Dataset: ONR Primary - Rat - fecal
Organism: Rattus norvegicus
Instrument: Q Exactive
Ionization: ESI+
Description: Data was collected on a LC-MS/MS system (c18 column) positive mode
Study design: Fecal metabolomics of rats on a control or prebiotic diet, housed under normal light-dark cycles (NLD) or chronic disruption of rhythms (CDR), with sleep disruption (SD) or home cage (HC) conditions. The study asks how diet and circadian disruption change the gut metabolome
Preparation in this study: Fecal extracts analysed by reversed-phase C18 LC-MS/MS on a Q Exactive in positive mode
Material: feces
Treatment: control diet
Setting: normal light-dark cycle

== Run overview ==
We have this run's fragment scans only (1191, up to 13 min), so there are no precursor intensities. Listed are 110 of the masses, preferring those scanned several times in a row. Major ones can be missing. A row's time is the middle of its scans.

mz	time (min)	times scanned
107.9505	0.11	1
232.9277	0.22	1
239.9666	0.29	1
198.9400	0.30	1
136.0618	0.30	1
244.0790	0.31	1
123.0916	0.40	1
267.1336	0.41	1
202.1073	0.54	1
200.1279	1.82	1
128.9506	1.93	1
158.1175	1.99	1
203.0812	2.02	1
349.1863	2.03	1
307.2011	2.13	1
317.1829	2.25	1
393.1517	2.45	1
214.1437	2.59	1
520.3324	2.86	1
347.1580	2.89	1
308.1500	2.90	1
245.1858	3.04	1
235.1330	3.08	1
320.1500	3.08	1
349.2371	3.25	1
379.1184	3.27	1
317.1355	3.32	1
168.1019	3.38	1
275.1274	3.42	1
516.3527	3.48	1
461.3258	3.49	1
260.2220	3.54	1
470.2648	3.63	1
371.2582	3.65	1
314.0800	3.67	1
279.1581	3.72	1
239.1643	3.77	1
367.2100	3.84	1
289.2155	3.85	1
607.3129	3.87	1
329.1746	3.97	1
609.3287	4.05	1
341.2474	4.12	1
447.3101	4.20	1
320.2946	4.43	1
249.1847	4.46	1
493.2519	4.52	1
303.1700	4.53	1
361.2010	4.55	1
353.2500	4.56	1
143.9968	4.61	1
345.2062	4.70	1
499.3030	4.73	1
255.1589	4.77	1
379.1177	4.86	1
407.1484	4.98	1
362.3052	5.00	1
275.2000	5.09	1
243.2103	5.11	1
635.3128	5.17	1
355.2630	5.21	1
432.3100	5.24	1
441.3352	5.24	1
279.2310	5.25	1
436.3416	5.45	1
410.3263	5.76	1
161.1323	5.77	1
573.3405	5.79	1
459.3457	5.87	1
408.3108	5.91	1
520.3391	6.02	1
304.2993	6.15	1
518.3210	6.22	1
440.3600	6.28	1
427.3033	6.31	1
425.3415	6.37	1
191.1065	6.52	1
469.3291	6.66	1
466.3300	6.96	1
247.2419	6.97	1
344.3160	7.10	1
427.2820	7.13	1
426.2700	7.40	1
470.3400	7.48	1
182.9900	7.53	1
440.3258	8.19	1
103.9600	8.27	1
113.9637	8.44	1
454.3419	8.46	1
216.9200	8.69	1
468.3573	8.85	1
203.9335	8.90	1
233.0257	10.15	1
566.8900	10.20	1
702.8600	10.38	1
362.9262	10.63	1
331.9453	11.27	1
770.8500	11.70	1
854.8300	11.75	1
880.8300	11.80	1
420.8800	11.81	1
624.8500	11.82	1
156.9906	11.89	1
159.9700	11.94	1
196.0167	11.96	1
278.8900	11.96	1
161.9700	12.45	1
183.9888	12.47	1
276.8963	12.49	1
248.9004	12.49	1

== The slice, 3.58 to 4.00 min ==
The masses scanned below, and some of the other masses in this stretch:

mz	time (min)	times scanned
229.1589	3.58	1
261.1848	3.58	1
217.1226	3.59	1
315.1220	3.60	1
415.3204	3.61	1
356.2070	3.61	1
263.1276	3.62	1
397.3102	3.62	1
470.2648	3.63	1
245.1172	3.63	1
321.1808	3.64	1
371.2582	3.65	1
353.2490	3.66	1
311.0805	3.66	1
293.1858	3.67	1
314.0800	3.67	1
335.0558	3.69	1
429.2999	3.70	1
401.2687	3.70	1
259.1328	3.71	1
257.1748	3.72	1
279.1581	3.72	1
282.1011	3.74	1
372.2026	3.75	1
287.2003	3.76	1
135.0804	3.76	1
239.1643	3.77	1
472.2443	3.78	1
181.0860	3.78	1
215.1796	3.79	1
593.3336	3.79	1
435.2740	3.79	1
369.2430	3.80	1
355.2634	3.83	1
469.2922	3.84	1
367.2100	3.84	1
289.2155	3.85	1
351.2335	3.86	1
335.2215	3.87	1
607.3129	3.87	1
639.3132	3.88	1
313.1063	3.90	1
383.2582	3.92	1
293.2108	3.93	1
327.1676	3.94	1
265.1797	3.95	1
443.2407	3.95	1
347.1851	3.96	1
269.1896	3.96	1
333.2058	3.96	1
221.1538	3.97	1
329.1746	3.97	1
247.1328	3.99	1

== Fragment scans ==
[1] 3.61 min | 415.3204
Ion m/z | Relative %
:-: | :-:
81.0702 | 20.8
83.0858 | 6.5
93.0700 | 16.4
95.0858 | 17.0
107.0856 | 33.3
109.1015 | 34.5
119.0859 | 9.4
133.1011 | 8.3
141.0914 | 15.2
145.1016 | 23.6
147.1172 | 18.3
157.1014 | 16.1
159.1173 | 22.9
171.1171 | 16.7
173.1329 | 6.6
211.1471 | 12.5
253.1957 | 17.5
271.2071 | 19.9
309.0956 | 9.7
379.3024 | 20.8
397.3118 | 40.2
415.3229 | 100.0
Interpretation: The ion is C27H43O3+. Estimated probability 1.00. Likely class: Steroids and steroid derivatives.
Assigned peaks:
m/z 81.0702 C6H9+
m/z 83.0858 C6H11+
m/z 93.0700 C7H9+
m/z 95.0858 C7H11+
m/z 107.0856 C8H11+
m/z 109.1015 C8H13+
m/z 119.0859 C9H11+
m/z 133.1011 C10H13+
m/z 141.0914 C8H13O2+
m/z 145.1016 C11H13+
m/z 147.1172 C11H15+
m/z 157.1014 C12H13+
m/z 159.1173 C12H15+
m/z 171.1171 C13H15+
m/z 173.1329 C13H17+
m/z 253.1957 C19H25+ (C8H18O3 lost)
m/z 271.2071 C19H27O+ (C8H16O2 lost)
m/z 397.3118 C27H41O2+ (H2O lost)
m/z 415.3229 C27H43O3+ precursor

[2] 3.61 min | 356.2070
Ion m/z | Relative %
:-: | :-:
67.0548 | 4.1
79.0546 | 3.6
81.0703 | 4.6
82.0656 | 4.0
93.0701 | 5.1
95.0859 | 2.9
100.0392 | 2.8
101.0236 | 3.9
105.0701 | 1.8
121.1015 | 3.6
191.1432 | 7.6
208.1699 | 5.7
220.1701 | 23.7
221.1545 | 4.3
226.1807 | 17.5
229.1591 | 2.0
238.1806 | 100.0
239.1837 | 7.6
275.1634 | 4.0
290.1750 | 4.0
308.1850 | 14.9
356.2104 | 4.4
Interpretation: Ion formula probably C18H30NO6+. Estimated probability 0.86.
Assigned peaks:
m/z 67.0548 C5H7+
m/z 81.0703 C6H9+
m/z 93.0701 C7H9+
m/z 191.1432 C13H19O+ (C5H11NO5 lost)
m/z 208.1699 C13H22NO+ (C5H8O5 lost)
m/z 220.1701 C14H22NO+ (C4H8O5 lost)
m/z 221.1545 C14H21O2+ (C4H9NO4 lost)
m/z 226.1807 C13H24NO2+ (C5H6O4 lost)
m/z 238.1806 C14H24NO2+ (C4H6O4 lost)
m/z 275.1634 C17H23O3+
m/z 290.1750 C17H24NO3+
m/z 308.1850 C17H26NO4+ (CH4O2 lost)
m/z 356.2104 C18H30NO6+ precursor

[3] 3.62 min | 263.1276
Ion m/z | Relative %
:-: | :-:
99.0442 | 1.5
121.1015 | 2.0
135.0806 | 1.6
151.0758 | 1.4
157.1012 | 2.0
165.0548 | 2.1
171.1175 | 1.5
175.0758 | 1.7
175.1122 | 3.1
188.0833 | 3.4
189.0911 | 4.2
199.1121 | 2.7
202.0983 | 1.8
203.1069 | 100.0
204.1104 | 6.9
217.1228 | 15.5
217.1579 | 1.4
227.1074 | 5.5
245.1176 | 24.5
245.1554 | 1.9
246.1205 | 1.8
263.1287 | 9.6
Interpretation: Likely formula C15H18O4 ([M+H]+, ion C15H19O4+). Estimated probability 0.71.
Assigned peaks:
m/z 189.0911 C12H13O2+ (C3H6O2 lost)
m/z 203.1069 C13H15O2+ (C2H4O2 lost)
m/z 217.1228 C14H17O2+ (CH2O2 lost)
m/z 227.1074 C15H15O2+ (2 H2O lost)
m/z 245.1176 C15H17O3+ (H2O lost)
m/z 263.1287 C15H19O4+ precursor
Candidates for C15H18O4 [M+H]+, with the chance of each:
9% CC(=CCC1=CC(=O)C(C)=C(C)C1=O)CCC(=O)O
8% Cc1c(O)cc(C=CC2(C)CCC(=O)O2)c(O)c1C
83% not listed

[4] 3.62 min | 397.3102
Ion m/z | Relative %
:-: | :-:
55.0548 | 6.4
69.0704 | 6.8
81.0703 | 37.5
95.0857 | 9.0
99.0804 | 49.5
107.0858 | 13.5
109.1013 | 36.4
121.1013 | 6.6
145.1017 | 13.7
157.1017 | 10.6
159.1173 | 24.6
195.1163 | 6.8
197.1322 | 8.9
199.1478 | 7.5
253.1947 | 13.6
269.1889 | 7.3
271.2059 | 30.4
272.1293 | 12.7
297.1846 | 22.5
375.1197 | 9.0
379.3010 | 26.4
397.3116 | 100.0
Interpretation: The ion is C27H41O2+. Estimated probability 1.00. Likely class: Steroids and steroid derivatives.
Assigned peaks:
m/z 55.0548 C4H7+
m/z 69.0704 C5H9+
m/z 81.0703 C6H9+
m/z 95.0857 C7H11+
m/z 99.0804 C6H11O+
m/z 107.0858 C8H11+
m/z 109.1013 C8H13+
m/z 121.1013 C9H13+
m/z 145.1017 C11H13+
m/z 157.1017 C12H13+
m/z 159.1173 C12H15+
m/z 195.1163 C15H15+
m/z 197.1322 C15H17+
m/z 199.1478 C15H19+ (C12H22O2 lost)
m/z 253.1947 C19H25+ (C8H16O2 lost)
m/z 269.1889 C19H25O+ (C8H16O lost)
m/z 271.2059 C19H27O+ (C8H14O lost)
m/z 297.1846 C20H25O2+ (C7H16 lost)
m/z 379.3010 C27H39O+ (H2O lost)
m/z 397.3116 C27H41O2+ precursor

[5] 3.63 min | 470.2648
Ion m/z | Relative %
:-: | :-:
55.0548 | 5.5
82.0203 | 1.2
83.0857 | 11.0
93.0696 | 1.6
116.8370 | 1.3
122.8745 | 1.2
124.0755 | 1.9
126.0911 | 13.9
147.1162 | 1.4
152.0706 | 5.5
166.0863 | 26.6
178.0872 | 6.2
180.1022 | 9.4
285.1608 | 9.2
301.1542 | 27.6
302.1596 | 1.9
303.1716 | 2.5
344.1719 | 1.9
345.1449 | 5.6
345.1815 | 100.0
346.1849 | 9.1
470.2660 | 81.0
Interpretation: The ion is C26H36N3O5+. May be an in-source fragment. Estimated probability 0.91.
Assigned peaks:
m/z 55.0548 C4H7+
m/z 83.0857 C6H11+
m/z 126.0911 C7H12NO+
m/z 152.0706 C8H10NO2+
m/z 166.0863 C9H12NO2+
m/z 178.0872 C10H12NO2+
m/z 180.1022 C10H14NO2+
m/z 285.1608 C17H21N2O2+ (C9H15NO3 lost)
m/z 301.1542 C17H21N2O3+ (C9H15NO2 lost)
m/z 345.1449 C18H21N2O5+ (C8H15N lost)
m/z 345.1815 C19H25N2O4+ (C7H11NO lost)
m/z 470.2660 C26H36N3O5+ precursor

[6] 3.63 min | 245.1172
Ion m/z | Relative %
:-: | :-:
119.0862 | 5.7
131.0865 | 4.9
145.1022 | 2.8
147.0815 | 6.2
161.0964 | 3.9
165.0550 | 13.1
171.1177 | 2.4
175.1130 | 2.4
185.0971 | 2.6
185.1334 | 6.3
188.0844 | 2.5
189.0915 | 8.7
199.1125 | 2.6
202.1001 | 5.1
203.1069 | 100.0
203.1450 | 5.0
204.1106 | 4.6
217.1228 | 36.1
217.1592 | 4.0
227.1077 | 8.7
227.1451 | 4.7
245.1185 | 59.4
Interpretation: Appears at about the same time as scan 3, and the two masses fit one molecule, C15H18O4, as [M+H]+ there and [M+H-H2O]+ here. So this ion is probably C15H17O3+.
Assigned peaks:
m/z 119.0862 C9H11+ (C6H6O3 lost)
m/z 131.0865 C10H11+ (C5H6O3 lost)
m/z 147.0815 C10H11O+ (C5H6O2 lost)
m/z 165.0550 C9H9O3+ (C6H8 lost)
m/z 189.0915 C12H13O2+ (C3H4O lost)
m/z 203.1069 C13H15O2+ (C2H2O lost)
m/z 217.1228 C14H17O2+ (CO lost)
m/z 227.1077 C15H15O2+ (H2O lost)
m/z 245.1185 C15H17O3+ precursor

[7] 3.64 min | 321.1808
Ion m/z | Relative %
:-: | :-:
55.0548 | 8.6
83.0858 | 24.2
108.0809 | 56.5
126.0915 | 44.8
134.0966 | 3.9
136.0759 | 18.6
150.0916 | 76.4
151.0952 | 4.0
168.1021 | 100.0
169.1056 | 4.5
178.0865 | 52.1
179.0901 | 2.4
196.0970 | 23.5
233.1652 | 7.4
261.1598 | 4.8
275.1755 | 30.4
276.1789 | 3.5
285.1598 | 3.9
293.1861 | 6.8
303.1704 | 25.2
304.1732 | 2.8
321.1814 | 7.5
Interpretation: Likely formula C17H24N2O4 ([M+H]+, ion C17H25N2O4+). Estimated probability 0.92.
Assigned peaks:
m/z 55.0548 C4H7+
m/z 83.0858 C6H11+
m/z 108.0809 C7H10N+
m/z 126.0915 C7H12NO+ (C10H13NO3 lost)
m/z 136.0759 C8H10NO+ (C9H15NO3 lost)
m/z 150.0916 C9H12NO+ (C8H13NO3 lost)
m/z 168.1021 C9H14NO2+ (C8H11NO2 lost)
m/z 178.0865 C10H12NO2+ (C7H13NO2 lost)
m/z 196.0970 C10H14NO3+ (C7H11NO lost)
m/z 233.1652 C14H21N2O+ (C3H4O3 lost)
m/z 261.1598 C15H21N2O2+ (C2H4O2 lost)
m/z 275.1755 C16H23N2O2+ (CH2O2 lost)
m/z 293.1861 C16H25N2O3+ (CO lost)
m/z 303.1704 C17H23N2O3+ (H2O lost)
m/z 321.1814 C17H25N2O4+ precursor

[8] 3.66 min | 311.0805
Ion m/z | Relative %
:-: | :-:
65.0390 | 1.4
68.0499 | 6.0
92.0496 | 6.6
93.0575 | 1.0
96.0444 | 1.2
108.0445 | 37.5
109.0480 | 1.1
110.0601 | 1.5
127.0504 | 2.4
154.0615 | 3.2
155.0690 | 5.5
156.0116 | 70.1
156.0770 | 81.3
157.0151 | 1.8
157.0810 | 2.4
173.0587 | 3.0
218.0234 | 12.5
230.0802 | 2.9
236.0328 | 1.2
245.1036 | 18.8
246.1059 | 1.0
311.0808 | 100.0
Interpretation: Neutral formula C12H14N4O4S ([M+H]+); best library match Sulfadimethoxine, SMILES COc1cc(NS(=O)(=O)c2ccc(N)cc2)nc(OC)n1. The isomer Sulfadoxine (COc1ncnc(NS(=O)(=O)c2ccc(N)cc2)c1OC) fits about as well.
Assigned peaks:
m/z 65.0390 C5H5+
m/z 92.0496 C6H6N+
m/z 108.0445 C6H6NO+
m/z 110.0601 C6H8NO+
m/z 127.0504 C5H7N2O2+ (C7H8N2O2S lost)
m/z 154.0615 C6H8N3O2+ (C6H7NO2S lost)
m/z 156.0116 C6H6NO2S+ (C6H9N3O2 lost)
m/z 156.0770 C6H10N3O2+ (C6H5NO2S lost)
m/z 218.0234 C6H8N3O4S+ (C6H7N lost)
m/z 245.1036 C12H13N4O2+ (H2O2S lost)
m/z 311.0808 C12H15N4O4S+ precursor

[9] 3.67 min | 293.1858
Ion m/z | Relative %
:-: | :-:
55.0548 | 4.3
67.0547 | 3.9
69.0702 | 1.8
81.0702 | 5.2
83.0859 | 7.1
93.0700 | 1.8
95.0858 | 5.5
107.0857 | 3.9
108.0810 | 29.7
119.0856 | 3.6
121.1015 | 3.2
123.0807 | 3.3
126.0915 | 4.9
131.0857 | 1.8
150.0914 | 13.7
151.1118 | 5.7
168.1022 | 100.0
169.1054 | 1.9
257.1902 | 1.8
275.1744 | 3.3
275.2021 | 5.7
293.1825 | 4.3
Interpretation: The ion is C16H25N2O3+. Estimated probability 0.98.
Assigned peaks:
m/z 55.0548 C4H7+
m/z 81.0702 C6H9+
m/z 83.0859 C6H11+
m/z 95.0858 C7H11+ (C9H14N2O3 lost)
m/z 108.0810 C7H10N+ (C9H15NO3 lost)
m/z 126.0915 C7H12NO+ (C9H13NO2 lost)
m/z 150.0914 C9H12NO+ (C7H13NO2 lost)
m/z 151.1118 C10H15O+ (C6H10N2O2 lost)
m/z 168.1022 C9H14NO2+ (C7H11NO lost)

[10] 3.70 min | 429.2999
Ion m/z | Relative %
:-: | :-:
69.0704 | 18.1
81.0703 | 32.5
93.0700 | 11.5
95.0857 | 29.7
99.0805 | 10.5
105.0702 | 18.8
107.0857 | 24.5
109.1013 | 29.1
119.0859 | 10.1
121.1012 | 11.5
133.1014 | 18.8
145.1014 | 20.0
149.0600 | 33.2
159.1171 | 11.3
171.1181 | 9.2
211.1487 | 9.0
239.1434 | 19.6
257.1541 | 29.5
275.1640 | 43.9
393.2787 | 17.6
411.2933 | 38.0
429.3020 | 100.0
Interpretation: The ion is C27H41O4+. Estimated probability 1.00.
Assigned peaks:
m/z 69.0704 C5H9+
m/z 81.0703 C6H9+
m/z 93.0700 C7H9+
m/z 95.0857 C7H11+
m/z 99.0805 C6H11O+
m/z 105.0702 C8H9+
m/z 107.0857 C8H11+
m/z 109.1013 C8H13+
m/z 119.0859 C9H11+
m/z 121.1012 C9H13+
m/z 133.1014 C10H13+
m/z 145.1014 C11H13+
m/z 149.0600 C9H9O2+
m/z 159.1171 C12H15+
m/z 211.1487 C16H19+
m/z 239.1434 C17H19O+ (C10H22O3 lost)
m/z 257.1541 C17H21O2+ (C10H20O2 lost)
m/z 275.1640 C17H23O3+ (C10H18O lost)
m/z 393.2787 C27H37O2+ (2 H2O lost)
m/z 429.3020 C27H41O4+ precursor

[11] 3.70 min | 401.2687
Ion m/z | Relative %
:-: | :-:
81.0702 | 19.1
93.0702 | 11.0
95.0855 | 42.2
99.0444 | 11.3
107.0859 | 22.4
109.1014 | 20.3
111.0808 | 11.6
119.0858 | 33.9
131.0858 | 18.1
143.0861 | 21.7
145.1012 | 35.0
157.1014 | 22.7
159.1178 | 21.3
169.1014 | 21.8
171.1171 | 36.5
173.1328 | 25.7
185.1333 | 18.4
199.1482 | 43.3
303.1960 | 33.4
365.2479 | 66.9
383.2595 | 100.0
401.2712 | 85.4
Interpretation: The ion is C25H37O4+. Estimated probability 1.00.
Assigned peaks:
m/z 81.0702 C6H9+
m/z 93.0702 C7H9+
m/z 95.0855 C7H11+
m/z 99.0444 C5H7O2+
m/z 107.0859 C8H11+
m/z 109.1014 C8H13+
m/z 111.0808 C7H11O+
m/z 119.0858 C9H11+
m/z 131.0858 C10H11+
m/z 143.0861 C11H11+
m/z 145.1012 C11H13+
m/z 157.1014 C12H13+
m/z 159.1178 C12H15+
m/z 169.1014 C13H13+
m/z 171.1171 C13H15+
m/z 173.1328 C13H17+
m/z 185.1333 C14H17+
m/z 199.1482 C15H19+
m/z 303.1960 C19H27O3+ (C6H10O lost)
m/z 365.2479 C25H33O2+ (2 H2O lost)
m/z 383.2595 C25H35O3+ (H2O lost)
m/z 401.2712 C25H37O4+ precursor

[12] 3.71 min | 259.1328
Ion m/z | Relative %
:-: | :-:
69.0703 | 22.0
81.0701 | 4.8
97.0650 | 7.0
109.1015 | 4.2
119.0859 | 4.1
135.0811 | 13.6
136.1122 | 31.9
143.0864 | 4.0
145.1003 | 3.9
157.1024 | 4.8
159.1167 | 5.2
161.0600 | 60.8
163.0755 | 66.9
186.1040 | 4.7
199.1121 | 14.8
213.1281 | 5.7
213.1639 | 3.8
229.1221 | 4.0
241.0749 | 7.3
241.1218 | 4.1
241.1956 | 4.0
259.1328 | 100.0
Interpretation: The ion is C16H19O3+. Estimated probability 1.00.
Assigned peaks:
m/z 69.0703 C5H9+ (C11H10O3 lost)
m/z 81.0701 C6H9+ (C10H10O3 lost)
m/z 97.0650 C6H9O+ (C10H10O2 lost)
m/z 109.1015 C8H13+ (C8H6O3 lost)
m/z 119.0859 C9H11+ (C7H8O3 lost)
m/z 135.0811 C9H11O+ (C7H8O2 lost)
m/z 143.0864 C11H11+ (C5H8O3 lost)
m/z 159.1167 C12H15+ (C4H4O3 lost)
m/z 161.0600 C10H9O2+ (C6H10O lost)
m/z 163.0755 C10H11O2+ (C6H8O lost)
m/z 199.1121 C14H15O+ (C2H4O2 lost)
m/z 213.1281 C15H17O+ (CH2O2 lost)
m/z 229.1221 C15H17O2+ (CH2O lost)
m/z 241.1218 C16H17O2+ (H2O lost)
m/z 259.1328 C16H19O3+ precursor

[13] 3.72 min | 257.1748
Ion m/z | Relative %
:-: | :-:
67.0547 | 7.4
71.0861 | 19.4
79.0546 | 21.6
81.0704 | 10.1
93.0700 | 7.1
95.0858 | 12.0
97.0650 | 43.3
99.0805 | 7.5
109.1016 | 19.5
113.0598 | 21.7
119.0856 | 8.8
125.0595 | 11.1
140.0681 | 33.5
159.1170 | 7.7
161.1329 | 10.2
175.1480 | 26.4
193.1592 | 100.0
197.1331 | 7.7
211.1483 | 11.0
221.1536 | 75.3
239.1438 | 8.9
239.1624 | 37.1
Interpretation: Likely formula C14H24O4 ([M+H]+, ion C14H25O4+). Estimated probability 0.91.
Assigned peaks:
m/z 67.0547 C5H7+ (C9H18O4 lost)
m/z 71.0861 C5H11+ (C9H14O4 lost)
m/z 79.0546 C6H7+ (C8H18O4 lost)
m/z 81.0704 C6H9+ (C8H16O4 lost)
m/z 93.0700 C7H9+ (C7H16O4 lost)
m/z 95.0858 C7H11+ (C7H14O4 lost)
m/z 97.0650 C6H9O+ (C8H16O3 lost)
m/z 99.0805 C6H11O+ (C8H14O3 lost)
m/z 109.1016 C8H13+ (C6H12O4 lost)
m/z 113.0598 C6H9O2+ (C8H16O2 lost)
m/z 119.0856 C9H11+
m/z 125.0595 C7H9O2+ (C7H16O2 lost)
m/z 159.1170 C12H15+
m/z 161.1329 C12H17+
m/z 175.1480 C13H19+
m/z 193.1592 C13H21O+ (CH2O2 + H2O lost)
m/z 221.1536 C14H21O2+ (2 H2O lost)

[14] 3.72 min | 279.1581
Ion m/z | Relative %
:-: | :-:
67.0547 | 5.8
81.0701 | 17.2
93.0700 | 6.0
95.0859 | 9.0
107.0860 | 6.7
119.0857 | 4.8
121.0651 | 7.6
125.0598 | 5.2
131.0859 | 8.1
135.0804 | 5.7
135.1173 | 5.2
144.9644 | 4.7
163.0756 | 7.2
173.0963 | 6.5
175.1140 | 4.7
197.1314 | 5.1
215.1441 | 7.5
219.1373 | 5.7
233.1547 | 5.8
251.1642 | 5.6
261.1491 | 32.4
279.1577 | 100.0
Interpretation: The ion is C16H23O4+. Estimated probability 0.99.
Assigned peaks:
m/z 67.0547 C5H7+
m/z 81.0701 C6H9+ (C10H14O4 lost)
m/z 93.0700 C7H9+ (C9H14O4 lost)
m/z 95.0859 C7H11+ (C9H12O4 lost)
m/z 107.0860 C8H11+ (C8H12O4 lost)
m/z 119.0857 C9H11+ (C7H12O4 lost)
m/z 121.0651 C8H9O+ (C8H14O3 lost)
m/z 125.0598 C7H9O2+ (C9H14O2 lost)
m/z 131.0859 C10H11+ (C6H12O4 lost)
m/z 135.0804 C9H11O+ (C7H12O3 lost)
m/z 135.1173 C10H15+ (C6H8O4 lost)
m/z 163.0756 C10H11O2+ (C6H12O2 lost)
m/z 173.0963 C12H13O+ (C4H10O3 lost)
m/z 215.1441 C15H19O+ (CH2O2 + H2O lost)
m/z 219.1373 C14H19O2+ (C2H4O2 lost)
m/z 233.1547 C15H21O2+ (CH2O2 lost)
m/z 251.1642 C15H23O3+ (CO lost)
m/z 261.1491 C16H21O3+ (H2O lost)
m/z 279.1577 C16H23O4+ precursor

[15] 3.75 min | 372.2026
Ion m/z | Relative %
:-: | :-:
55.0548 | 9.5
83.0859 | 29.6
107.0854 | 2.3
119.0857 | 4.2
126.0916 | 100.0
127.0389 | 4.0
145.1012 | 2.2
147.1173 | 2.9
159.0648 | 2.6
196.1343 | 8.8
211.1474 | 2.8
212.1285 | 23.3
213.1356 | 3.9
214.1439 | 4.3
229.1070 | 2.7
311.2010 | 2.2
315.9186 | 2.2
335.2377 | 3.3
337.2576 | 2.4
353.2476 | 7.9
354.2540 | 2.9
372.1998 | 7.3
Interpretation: Formula candidates: C18H30NO7+ 0.44. Low-mass fragments fit 126.0916 C7H12NO+, 83.0859 C6H11+, 55.0548 C4H7+.

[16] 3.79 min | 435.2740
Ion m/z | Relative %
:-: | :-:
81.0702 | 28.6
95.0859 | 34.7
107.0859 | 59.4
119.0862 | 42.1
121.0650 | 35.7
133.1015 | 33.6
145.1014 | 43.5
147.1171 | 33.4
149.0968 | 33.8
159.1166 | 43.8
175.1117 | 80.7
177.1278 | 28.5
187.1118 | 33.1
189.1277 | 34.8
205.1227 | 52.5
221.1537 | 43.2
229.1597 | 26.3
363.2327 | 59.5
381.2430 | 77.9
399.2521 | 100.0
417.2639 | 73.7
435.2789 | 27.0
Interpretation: Level 3: related to the [M+H]+ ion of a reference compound, CC(CCC(=O)O)C1CCC2C3C(=O)C(O)C4CC(O)CCC4(C)C3CCC12C, with +CO (+27.9949 Da). So [M+H]+ of C25H38O6. The scaffold is a hypothesis.
Assigned peaks:
m/z 81.0702 C6H9+
m/z 95.0859 C7H11+
m/z 107.0859 C8H11+
m/z 119.0862 C9H11+
m/z 121.0650 C8H9O+
m/z 133.1015 C10H13+
m/z 145.1014 C11H13+
m/z 147.1171 C11H15+
m/z 149.0968 C10H13O+
m/z 159.1166 C12H15+
m/z 175.1117 C12H15O+
m/z 177.1278 C12H17O+
m/z 187.1118 C13H15O+
m/z 189.1277 C13H17O+
m/z 205.1227 C13H17O2+
m/z 229.1597 C16H21O+
m/z 363.2327 C25H31O2+
m/z 381.2430 C25H33O3+ (3 H2O lost)
m/z 399.2521 C25H35O4+ (2 H2O lost)
m/z 417.2639 C25H37O5+ (H2O lost)
m/z 435.2789 C25H39O6+ precursor

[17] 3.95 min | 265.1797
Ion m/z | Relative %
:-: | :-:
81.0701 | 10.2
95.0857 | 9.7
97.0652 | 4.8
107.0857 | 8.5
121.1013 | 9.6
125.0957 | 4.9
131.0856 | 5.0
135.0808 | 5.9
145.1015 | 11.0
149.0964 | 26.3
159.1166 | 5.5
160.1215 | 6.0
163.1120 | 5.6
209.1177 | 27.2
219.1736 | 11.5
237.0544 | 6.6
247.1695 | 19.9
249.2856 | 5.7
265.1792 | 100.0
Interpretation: The ion is C16H25O3+. Estimated probability 0.99.
Assigned peaks:
m/z 81.0701 C6H9+ (C10H16O3 lost)
m/z 95.0857 C7H11+ (C9H14O3 lost)
m/z 97.0652 C6H9O+ (C10H16O2 lost)
m/z 107.0857 C8H11+ (C8H14O3 lost)
m/z 121.1013 C9H13+ (C7H12O3 lost)
m/z 125.0957 C8H13O+ (C8H12O2 lost)
m/z 131.0856 C10H11+ (C6H14O3 lost)
m/z 135.0808 C9H11O+ (C7H14O2 lost)
m/z 145.1015 C11H13+ (C5H12O3 lost)
m/z 149.0964 C10H13O+ (C6H12O2 lost)
m/z 159.1166 C12H15+ (C4H10O3 lost)
m/z 163.1120 C11H15O+ (C5H10O2 lost)
m/z 209.1177 C12H17O3+ (C4H8 lost)
m/z 219.1736 C15H23O+ (CH2O2 lost)
m/z 247.1695 C16H23O2+ (H2O lost)
m/z 265.1792 C16H25O3+ precursor

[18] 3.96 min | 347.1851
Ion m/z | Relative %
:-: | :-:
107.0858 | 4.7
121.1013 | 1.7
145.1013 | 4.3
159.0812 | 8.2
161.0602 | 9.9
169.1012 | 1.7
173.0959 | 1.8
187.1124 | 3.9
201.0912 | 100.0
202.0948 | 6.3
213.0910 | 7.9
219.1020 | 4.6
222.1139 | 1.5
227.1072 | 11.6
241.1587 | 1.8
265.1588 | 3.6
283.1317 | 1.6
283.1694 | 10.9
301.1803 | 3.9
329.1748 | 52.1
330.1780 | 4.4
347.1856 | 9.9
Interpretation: The ion is C20H27O5+. Estimated probability 1.00. Likely class: Prenol lipids.
Assigned peaks:
m/z 107.0858 C8H11+
m/z 145.1013 C11H13+
m/z 159.0812 C11H11O+ (C9H16O4 lost)
m/z 161.0602 C10H9O2+ (C10H18O3 lost)
m/z 201.0912 C13H13O2+ (C7H14O3 lost)
m/z 213.0910 C14H13O2+ (C6H14O3 lost)
m/z 219.1020 C13H15O3+ (C7H12O2 lost)
m/z 227.1072 C15H15O2+ (C5H12O3 lost)
m/z 283.1694 C19H23O2+ (CH2O2 + H2O lost)
m/z 329.1748 C20H25O4+ (H2O lost)
m/z 347.1856 C20H27O5+ precursor

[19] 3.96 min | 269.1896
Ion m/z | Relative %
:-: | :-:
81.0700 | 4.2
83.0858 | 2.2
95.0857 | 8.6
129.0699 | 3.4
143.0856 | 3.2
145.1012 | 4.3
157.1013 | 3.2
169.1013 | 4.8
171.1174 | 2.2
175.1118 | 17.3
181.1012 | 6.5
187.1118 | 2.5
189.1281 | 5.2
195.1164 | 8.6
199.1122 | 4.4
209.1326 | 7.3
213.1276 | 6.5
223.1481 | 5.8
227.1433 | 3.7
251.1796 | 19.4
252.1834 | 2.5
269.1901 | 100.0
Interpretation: The ion is C19H25O+. Estimated probability 1.00.
Assigned peaks:
m/z 81.0700 C6H9+ (C13H16O lost)
m/z 83.0858 C6H11+ (C13H14O lost)
m/z 95.0857 C7H11+ (C12H14O lost)
m/z 129.0699 C10H9+ (C9H16O lost)
m/z 143.0856 C11H11+ (C8H14O lost)
m/z 145.1012 C11H13+ (C8H12O lost)
m/z 157.1013 C12H13+ (C7H12O lost)
m/z 169.1013 C13H13+ (C6H12O lost)
m/z 171.1174 C13H15+ (C6H10O lost)
m/z 175.1118 C12H15O+ (C7H10 lost)
m/z 181.1012 C14H13+ (C5H12O lost)
m/z 187.1118 C13H15O+ (C6H10 lost)
m/z 189.1281 C13H17O+ (C6H8 lost)
m/z 195.1164 C15H15+ (C4H10O lost)
m/z 199.1122 C14H15O+ (C5H10 lost)
m/z 209.1326 C16H17+ (C3H8O lost)
m/z 213.1276 C15H17O+ (C4H8 lost)
m/z 223.1481 C17H19+ (C2H6O lost)
m/z 227.1433 C16H19O+ (C3H6 lost)
m/z 251.1796 C19H23+ (H2O lost)
m/z 269.1901 C19H25O+ precursor

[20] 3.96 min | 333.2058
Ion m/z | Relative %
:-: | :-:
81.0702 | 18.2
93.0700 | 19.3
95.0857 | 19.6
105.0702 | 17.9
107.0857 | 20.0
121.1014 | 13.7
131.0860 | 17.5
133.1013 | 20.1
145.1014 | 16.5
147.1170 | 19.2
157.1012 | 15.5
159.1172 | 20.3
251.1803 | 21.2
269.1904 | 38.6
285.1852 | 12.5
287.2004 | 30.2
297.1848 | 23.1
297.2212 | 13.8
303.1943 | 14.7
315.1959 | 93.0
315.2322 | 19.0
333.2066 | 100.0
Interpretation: The ion is C20H29O4+. Estimated probability 1.00.
Assigned peaks:
m/z 81.0702 C6H9+
m/z 93.0700 C7H9+
m/z 95.0857 C7H11+
m/z 105.0702 C8H9+
m/z 107.0857 C8H11+
m/z 121.1014 C9H13+
m/z 131.0860 C10H11+
m/z 133.1013 C10H13+
m/z 145.1014 C11H13+ (C9H16O4 lost)
m/z 147.1170 C11H15+ (C9H14O4 lost)
m/z 157.1012 C12H13+ (C8H16O4 lost)
m/z 159.1172 C12H15+ (C8H14O4 lost)
m/z 251.1803 C19H23+
m/z 269.1904 C19H25O+ (CH2O2 + H2O lost)
m/z 285.1852 C19H25O2+ (CH4O2 lost)
m/z 287.2004 C19H27O2+ (CH2O2 lost)
m/z 297.1848 C20H25O2+ (2 H2O lost)
m/z 303.1943 C19H27O3+ (CH2O lost)
m/z 315.1959 C20H27O3+ (H2O lost)
m/z 333.2066 C20H29O4+ precursor

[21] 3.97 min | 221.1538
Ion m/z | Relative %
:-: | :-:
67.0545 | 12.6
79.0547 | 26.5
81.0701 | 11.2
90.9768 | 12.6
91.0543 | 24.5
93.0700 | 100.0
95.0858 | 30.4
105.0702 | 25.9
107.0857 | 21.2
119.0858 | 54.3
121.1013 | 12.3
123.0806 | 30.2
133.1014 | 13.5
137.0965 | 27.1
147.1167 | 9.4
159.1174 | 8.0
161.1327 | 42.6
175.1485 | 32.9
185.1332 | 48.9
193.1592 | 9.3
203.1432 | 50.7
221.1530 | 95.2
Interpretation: The ion is C14H21O2+. Estimated probability 1.00.
Assigned peaks:
m/z 67.0545 C5H7+ (C9H14O2 lost)
m/z 79.0547 C6H7+ (C8H14O2 lost)
m/z 81.0701 C6H9+ (C8H12O2 lost)
m/z 91.0543 C7H7+ (C7H14O2 lost)
m/z 93.0700 C7H9+ (C7H12O2 lost)
m/z 95.0858 C7H11+ (C7H10O2 lost)
m/z 105.0702 C8H9+ (C6H12O2 lost)
m/z 107.0857 C8H11+ (C6H10O2 lost)
m/z 119.0858 C9H11+ (C5H10O2 lost)
m/z 121.1013 C9H13+ (C5H8O2 lost)
m/z 123.0806 C8H11O+ (C6H10O lost)
m/z 133.1014 C10H13+ (C4H8O2 lost)
m/z 137.0965 C9H13O+ (C5H8O lost)
m/z 147.1167 C11H15+ (C3H6O2 lost)
m/z 159.1174 C12H15+ (C2H6O2 lost)
m/z 161.1327 C12H17+ (C2H4O2 lost)
m/z 175.1485 C13H19+ (CH2O2 lost)
m/z 185.1332 C14H17+ (2 H2O lost)
m/z 193.1592 C13H21O+ (CO lost)
m/z 203.1432 C14H19O+ (H2O lost)
m/z 221.1530 C14H21O2+ precursor

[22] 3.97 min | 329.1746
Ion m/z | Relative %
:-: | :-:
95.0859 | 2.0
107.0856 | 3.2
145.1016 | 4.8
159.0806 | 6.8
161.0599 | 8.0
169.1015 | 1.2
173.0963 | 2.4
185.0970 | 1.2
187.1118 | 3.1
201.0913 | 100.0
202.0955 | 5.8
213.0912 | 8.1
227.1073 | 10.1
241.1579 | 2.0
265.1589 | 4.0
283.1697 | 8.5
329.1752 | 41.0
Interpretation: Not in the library, but it fragments like 1,4a-dimethyl-9-oxo-7-propan-2-yl-3,4,10,10a-tetrahydro-2H-phenanthrene-1-carboxylic acid (CC(C)c1ccc2c(c1)C(=O)CC1C(C)(C(=O)O)CCCC21C) offset by +13.9793 = +O -H2. Ion C20H25O4+, neutral C20H24O4. Likely change: CH2 oxidized to a carbonyl. Treat the relationship as a lead only.
Assigned peaks:
m/z 107.0856 C8H11+
m/z 161.0599 C10H9O2+ (C10H16O2 lost)
m/z 173.0963 C12H13O+ (C8H12O3 lost)
m/z 187.1118 C13H15O+ (C7H10O3 lost)
m/z 201.0913 C13H13O2+ (C7H12O2 lost)
m/z 213.0912 C14H13O2+ (C6H12O2 lost)
m/z 227.1073 C15H15O2+ (C5H10O2 lost)
m/z 241.1579 C17H21O+ (C3H4O3 lost)
m/z 265.1589 C19H21O+ (CH2O2 + H2O lost)
m/z 283.1697 C19H23O2+ (CH2O2 lost)
m/z 329.1752 C20H25O4+ precursor

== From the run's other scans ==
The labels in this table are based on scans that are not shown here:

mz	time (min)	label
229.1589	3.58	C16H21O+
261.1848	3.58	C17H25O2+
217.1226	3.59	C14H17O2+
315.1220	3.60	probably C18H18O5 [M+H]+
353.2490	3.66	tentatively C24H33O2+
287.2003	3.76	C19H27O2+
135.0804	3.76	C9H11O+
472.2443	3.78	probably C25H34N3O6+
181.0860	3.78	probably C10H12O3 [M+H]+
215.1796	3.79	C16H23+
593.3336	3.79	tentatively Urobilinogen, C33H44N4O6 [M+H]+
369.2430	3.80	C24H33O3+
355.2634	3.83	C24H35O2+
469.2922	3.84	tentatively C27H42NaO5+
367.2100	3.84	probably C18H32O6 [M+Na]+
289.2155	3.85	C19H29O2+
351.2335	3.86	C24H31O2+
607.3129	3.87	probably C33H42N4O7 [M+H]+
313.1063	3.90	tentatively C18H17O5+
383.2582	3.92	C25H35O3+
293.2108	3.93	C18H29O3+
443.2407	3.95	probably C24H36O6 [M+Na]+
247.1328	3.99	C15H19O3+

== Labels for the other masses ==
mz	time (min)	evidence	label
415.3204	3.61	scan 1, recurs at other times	C27H43O3+ (perhaps background, or a peak's tail)
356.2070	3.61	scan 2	tentatively C18H30NO6+
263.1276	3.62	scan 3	probably C15H18O4 [M+H]+
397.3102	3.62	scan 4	C27H41O2+
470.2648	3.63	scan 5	probably C26H36N3O5+
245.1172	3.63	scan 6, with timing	probably [M+H-H2O]+ of the molecule that gives 263.1276 (C15H18O4)
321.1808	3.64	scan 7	probably C17H24N2O4 [M+H]+
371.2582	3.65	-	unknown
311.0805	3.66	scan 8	putatively Sulfadimethoxine or an isomer, C12H14N4O4S [M+H]+, often an added standard
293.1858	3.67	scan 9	C16H25N2O3+
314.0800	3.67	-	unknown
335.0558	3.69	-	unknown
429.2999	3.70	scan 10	C27H41O4+
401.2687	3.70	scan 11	C25H37O4+
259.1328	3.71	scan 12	C16H19O3+
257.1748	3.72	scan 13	probably C14H24O4 [M+H]+
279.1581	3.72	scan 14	C16H23O4+
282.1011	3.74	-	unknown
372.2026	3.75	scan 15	unknown
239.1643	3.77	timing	probably [M+H-H2O]+ of the molecule that gives 257.1748 (C14H24O4)
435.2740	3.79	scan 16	probably C25H38O6 [M+H]+
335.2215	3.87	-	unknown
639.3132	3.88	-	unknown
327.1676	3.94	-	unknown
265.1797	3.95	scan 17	C16H25O3+
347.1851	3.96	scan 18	C20H27O5+
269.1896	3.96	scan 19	C19H25O+
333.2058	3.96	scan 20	C20H29O4+
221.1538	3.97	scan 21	C14H21O2+
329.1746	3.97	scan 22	C20H25O4+

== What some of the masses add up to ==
- At 3.62 min, 2 masses probably come from one molecule, C15H18O4: 263.1276 [M+H]+ and 245.1172 [M+H-H2O]+.
- At 3.72 min, 2 masses probably come from one molecule, C14H24O4: 257.1748 [M+H]+ and 239.1643 [M+H-H2O]+.